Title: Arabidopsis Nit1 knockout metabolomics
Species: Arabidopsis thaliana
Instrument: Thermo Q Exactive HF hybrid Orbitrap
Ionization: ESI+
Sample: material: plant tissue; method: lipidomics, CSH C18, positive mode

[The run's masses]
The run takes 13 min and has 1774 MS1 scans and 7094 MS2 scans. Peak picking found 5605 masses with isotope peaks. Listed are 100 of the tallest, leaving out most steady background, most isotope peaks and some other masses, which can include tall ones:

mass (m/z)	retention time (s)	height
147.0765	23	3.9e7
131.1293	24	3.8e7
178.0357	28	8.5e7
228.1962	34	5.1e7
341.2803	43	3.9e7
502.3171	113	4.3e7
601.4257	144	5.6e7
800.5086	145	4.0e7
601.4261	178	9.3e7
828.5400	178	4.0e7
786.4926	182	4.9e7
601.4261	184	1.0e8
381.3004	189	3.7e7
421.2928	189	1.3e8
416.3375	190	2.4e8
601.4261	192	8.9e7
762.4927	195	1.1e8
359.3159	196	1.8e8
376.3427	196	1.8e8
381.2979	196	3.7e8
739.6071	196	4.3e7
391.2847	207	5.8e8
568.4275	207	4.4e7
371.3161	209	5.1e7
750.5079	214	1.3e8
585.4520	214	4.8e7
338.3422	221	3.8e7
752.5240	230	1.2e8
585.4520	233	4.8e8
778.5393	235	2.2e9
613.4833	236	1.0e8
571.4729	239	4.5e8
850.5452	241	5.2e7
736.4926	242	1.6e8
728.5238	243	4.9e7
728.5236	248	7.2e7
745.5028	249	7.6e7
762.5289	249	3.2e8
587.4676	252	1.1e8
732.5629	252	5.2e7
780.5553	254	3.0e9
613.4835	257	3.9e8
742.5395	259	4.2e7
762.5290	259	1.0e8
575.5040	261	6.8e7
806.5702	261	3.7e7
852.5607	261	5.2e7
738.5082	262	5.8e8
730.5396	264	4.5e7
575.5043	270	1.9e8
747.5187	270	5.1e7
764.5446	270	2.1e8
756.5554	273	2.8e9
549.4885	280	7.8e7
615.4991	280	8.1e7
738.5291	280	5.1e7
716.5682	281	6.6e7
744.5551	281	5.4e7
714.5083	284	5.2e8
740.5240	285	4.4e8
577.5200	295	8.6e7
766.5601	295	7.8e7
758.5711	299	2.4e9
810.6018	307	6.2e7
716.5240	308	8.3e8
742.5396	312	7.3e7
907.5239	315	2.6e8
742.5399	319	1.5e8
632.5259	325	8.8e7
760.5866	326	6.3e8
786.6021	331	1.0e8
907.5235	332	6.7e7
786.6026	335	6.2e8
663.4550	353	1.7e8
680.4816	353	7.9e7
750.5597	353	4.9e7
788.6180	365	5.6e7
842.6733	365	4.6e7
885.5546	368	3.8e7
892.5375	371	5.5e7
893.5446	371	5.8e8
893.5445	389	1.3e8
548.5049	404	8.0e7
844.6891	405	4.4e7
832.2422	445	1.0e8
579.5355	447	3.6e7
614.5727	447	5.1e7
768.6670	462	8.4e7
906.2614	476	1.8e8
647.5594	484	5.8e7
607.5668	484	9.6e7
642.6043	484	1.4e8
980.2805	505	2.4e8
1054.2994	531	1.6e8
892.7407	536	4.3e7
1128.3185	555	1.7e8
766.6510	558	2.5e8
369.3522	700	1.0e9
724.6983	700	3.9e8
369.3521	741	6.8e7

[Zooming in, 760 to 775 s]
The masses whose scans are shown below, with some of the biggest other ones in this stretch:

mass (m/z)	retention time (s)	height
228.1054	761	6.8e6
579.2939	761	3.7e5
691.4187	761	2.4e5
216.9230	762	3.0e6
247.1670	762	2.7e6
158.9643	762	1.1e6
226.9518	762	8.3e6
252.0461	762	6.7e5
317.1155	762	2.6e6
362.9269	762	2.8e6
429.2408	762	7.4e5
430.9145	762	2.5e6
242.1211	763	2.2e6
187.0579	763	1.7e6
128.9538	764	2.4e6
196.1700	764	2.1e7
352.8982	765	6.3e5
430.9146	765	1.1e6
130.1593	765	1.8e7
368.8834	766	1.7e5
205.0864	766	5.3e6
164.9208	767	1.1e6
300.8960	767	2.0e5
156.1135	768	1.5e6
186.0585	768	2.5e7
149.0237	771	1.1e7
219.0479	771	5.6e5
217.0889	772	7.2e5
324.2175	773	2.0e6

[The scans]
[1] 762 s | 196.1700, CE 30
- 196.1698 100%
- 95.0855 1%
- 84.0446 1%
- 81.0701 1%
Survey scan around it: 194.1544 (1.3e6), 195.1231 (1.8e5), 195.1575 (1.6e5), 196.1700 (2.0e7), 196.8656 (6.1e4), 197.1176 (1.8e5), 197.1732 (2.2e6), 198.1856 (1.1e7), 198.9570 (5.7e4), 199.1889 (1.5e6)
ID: Composition C12H22NO+; not identified further.
Peaks: 81.0701 C6H9+ (loss of C6H13NO) | 84.0446 C4H6NO+ (loss of C8H16) | 95.0855 C7H11+ (loss of C5H11NO) | 196.1698 C12H22NO+ (precursor)

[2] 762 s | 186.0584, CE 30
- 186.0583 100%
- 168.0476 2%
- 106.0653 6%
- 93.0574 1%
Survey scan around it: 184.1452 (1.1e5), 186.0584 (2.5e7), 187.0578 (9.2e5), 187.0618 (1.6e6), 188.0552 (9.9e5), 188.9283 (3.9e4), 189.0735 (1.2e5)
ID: Best ion formula, uncertain: C8H12NO2S+. This spectrum alone may not be enough to confirm it.
Peaks: 93.0574 C6H7N+• | 106.0653 C7H8N+ (loss of CH4O2S) | 168.0476 C8H10NOS+ (loss of H2O) | 186.0583 C8H12NO2S+ (precursor)

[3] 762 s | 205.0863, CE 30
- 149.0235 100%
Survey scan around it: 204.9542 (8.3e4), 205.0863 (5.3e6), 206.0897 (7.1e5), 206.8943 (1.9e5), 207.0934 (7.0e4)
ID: Composition C12H13O3+; not identified further. May be an in-source fragment.
Peaks: 149.0235 C8H5O3+ (loss of C4H8)

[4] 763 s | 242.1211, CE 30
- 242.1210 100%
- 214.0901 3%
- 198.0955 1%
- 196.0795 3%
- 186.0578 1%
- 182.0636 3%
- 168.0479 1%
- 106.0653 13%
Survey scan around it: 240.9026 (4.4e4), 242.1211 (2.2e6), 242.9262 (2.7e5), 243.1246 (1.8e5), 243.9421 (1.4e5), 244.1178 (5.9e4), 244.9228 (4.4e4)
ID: Best ion formula, uncertain: C12H20NO2S+. This spectrum alone may not be enough to confirm it.
Peaks: 106.0653 C7H8N+ (loss of C5H12O2S) | 168.0479 C8H10NOS+ (loss of C4H10O) | 182.0636 C9H12NOS+ (loss of C3H8O) | 186.0578 C8H12NO2S+ (loss of C4H8) | 196.0795 C10H14NOS+ (loss of C2H6O) | 198.0955 C10H16NOS+ (loss of C2H4O) | 214.0901 C10H16NO2S+ (loss of C2H4) | 242.1210 C12H20NO2S+ (precursor)

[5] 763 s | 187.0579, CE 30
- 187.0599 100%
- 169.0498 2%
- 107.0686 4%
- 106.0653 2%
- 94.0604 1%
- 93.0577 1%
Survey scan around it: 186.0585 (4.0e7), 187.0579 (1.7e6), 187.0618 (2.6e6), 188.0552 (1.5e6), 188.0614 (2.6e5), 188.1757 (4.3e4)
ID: No annotation. The spectrum may be mixed.

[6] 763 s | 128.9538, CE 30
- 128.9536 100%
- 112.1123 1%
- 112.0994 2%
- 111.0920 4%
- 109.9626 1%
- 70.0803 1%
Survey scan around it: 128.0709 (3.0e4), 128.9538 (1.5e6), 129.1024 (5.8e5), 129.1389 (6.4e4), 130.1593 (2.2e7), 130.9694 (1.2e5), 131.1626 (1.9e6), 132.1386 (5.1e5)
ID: Not annotated.

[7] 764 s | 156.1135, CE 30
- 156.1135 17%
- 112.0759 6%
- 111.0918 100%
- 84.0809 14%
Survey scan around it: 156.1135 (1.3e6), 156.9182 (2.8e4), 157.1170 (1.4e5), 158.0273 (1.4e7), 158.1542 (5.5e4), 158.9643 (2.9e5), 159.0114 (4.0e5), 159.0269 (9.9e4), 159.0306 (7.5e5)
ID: Ion C7H14N3O+, likely [M+H]+ of C7H13N3O; structure open. Class: Carboxylic acids and derivatives.
Peaks: 84.0809 C5H10N+ (loss of C2H4N2O) | 111.0918 C6H11N2+ (loss of CH3NO) | 112.0759 C6H10NO+ (loss of CH4N2) | 156.1135 C7H14N3O+ (precursor)

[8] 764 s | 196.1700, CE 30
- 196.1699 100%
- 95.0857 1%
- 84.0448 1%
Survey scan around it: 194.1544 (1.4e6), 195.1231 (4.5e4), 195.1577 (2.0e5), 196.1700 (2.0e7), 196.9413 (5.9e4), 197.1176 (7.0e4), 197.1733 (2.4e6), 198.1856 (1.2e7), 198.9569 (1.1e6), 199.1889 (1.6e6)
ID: Composition C12H22NO+; not identified further.
Peaks: 84.0448 C4H6NO+ (loss of C8H16) | 95.0857 C7H11+ (loss of C5H11NO) | 196.1699 C12H22NO+ (precursor)

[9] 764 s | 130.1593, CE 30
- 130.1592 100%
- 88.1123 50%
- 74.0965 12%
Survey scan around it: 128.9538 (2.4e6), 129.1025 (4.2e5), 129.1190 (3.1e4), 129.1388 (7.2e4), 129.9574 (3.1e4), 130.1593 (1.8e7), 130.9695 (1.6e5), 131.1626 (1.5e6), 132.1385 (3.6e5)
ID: Composition C8H20N+; not identified further. Class: Organonitrogen compounds.
Peaks: 74.0965 C4H12N+ (loss of C4H8) | 88.1123 C5H14N+ (loss of C3H6) | 130.1592 C8H20N+ (precursor)

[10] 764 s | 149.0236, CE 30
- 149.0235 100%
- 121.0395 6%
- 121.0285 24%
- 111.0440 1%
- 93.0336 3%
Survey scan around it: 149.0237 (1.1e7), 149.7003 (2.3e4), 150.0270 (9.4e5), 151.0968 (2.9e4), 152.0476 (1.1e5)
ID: Composition C8H5O3+; not identified further.
Peaks: 93.0336 C6H5O+ (loss of C2O2) | 121.0285 C7H5O2+ (loss of CO) | 149.0235 C8H5O3+ (precursor)

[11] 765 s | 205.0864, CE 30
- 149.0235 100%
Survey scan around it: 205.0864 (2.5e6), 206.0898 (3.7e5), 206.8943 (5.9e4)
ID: Composition C12H13O3+; not identified further. May be an in-source fragment.
Peaks: 149.0235 C8H5O3+ (loss of C4H8)

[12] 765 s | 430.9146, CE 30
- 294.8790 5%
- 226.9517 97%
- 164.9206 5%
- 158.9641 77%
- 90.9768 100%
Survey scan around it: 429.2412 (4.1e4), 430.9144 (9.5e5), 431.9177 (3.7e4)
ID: Likely salt cluster ion.

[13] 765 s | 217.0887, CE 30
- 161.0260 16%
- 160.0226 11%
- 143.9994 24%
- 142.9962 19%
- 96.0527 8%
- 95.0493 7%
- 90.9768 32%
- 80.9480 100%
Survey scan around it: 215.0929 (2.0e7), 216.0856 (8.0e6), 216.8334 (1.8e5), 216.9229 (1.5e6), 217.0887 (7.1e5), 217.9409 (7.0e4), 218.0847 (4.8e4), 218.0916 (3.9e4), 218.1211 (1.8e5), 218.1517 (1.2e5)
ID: Low-mass fragments fit 95.0493 C6H7O+. The spectrum may be mixed.

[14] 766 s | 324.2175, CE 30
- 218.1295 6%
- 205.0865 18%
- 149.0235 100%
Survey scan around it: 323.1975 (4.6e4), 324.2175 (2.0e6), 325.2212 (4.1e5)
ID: Composition C18H30NO4+; not identified further. Class: Benzene and substituted derivatives.
Peaks: 149.0235 C8H5O3+
Ranked candidates for C18H26O4 [M+NH4]+: 0.10 Dipentyl phthalate, CCCCCOC(=O)c1ccccc1C(=O)OCCCCC | 0.90 not listed

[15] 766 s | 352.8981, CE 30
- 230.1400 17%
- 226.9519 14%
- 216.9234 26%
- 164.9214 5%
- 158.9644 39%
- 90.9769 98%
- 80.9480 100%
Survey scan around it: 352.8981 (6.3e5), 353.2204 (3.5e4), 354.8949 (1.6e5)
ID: Likely inorganic or metal-containing ion.

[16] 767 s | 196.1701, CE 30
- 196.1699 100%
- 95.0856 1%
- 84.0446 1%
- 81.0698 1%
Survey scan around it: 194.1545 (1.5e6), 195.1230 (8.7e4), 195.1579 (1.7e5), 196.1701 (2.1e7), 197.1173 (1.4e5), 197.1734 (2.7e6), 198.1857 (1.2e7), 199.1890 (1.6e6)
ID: Composition C12H22NO+; not identified further.
Peaks: 81.0698 C6H9+ (loss of C6H13NO) | 84.0446 C4H6NO+ (loss of C8H16) | 95.0856 C7H11+ (loss of C5H11NO) | 196.1699 C12H22NO+ (precursor)

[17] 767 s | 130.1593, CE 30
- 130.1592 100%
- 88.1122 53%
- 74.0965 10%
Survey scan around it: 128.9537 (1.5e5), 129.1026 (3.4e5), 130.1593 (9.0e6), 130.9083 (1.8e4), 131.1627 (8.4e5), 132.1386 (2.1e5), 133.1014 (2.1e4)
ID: Composition C8H20N+; not identified further. Class: Organonitrogen compounds.
Peaks: 74.0965 C4H12N+ (loss of C4H8) | 88.1122 C5H14N+ (loss of C3H6) | 130.1592 C8H20N+ (precursor)

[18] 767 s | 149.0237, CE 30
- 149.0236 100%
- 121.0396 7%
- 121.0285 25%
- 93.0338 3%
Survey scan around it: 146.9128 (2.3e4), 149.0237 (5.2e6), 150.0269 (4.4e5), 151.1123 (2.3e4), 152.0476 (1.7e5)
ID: Composition C8H5O3+; not identified further.
Peaks: 93.0338 C6H5O+ (loss of C2O2) | 121.0285 C7H5O2+ (loss of CO) | 149.0236 C8H5O3+ (precursor)

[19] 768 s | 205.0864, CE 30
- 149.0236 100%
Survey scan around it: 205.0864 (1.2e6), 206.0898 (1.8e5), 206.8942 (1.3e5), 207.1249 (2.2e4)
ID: Composition C12H13O3+; not identified further.
Peaks: 149.0236 C8H5O3+ (loss of C4H8)

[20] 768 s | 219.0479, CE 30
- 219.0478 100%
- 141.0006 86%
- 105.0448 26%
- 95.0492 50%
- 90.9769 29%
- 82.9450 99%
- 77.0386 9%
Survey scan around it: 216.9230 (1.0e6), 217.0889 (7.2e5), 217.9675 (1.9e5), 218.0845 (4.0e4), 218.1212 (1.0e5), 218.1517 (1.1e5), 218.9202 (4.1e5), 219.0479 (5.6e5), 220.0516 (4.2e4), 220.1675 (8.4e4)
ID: Composition C12H11O2S+; not identified further.

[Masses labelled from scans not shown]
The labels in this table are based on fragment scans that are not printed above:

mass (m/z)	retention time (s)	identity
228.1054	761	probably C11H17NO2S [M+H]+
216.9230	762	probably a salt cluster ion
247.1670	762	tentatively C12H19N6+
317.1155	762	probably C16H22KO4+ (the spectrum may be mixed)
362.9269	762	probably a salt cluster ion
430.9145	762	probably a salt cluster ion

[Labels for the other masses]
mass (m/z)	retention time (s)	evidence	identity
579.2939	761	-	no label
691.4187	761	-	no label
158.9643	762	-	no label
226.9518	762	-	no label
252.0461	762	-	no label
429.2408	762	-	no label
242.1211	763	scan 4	tentatively C12H20NO2S+
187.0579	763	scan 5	no label
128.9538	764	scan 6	no label
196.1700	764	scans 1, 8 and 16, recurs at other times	C12H22NO+ (perhaps background, or a peak's tail)
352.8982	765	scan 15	probably an inorganic or metal-containing ion
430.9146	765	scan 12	probably a salt cluster ion
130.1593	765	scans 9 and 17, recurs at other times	C8H20N+ (perhaps background, or a peak's tail)
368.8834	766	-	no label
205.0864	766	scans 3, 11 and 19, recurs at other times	C12H13O3+ (perhaps background, or a peak's tail)
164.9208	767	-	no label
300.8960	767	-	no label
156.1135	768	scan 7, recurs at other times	probably C7H13N3O [M+H]+ (perhaps background, or a peak's tail)
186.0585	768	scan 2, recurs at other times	tentatively C8H12NO2S+ (perhaps background, or a peak's tail)
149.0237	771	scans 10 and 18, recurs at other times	C8H5O3+ (perhaps background, or a peak's tail)
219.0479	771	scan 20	probably C12H11O2S+
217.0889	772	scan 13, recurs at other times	no label (perhaps background, or a peak's tail)
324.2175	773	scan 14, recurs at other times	C18H30NO4+ (perhaps background, or a peak's tail)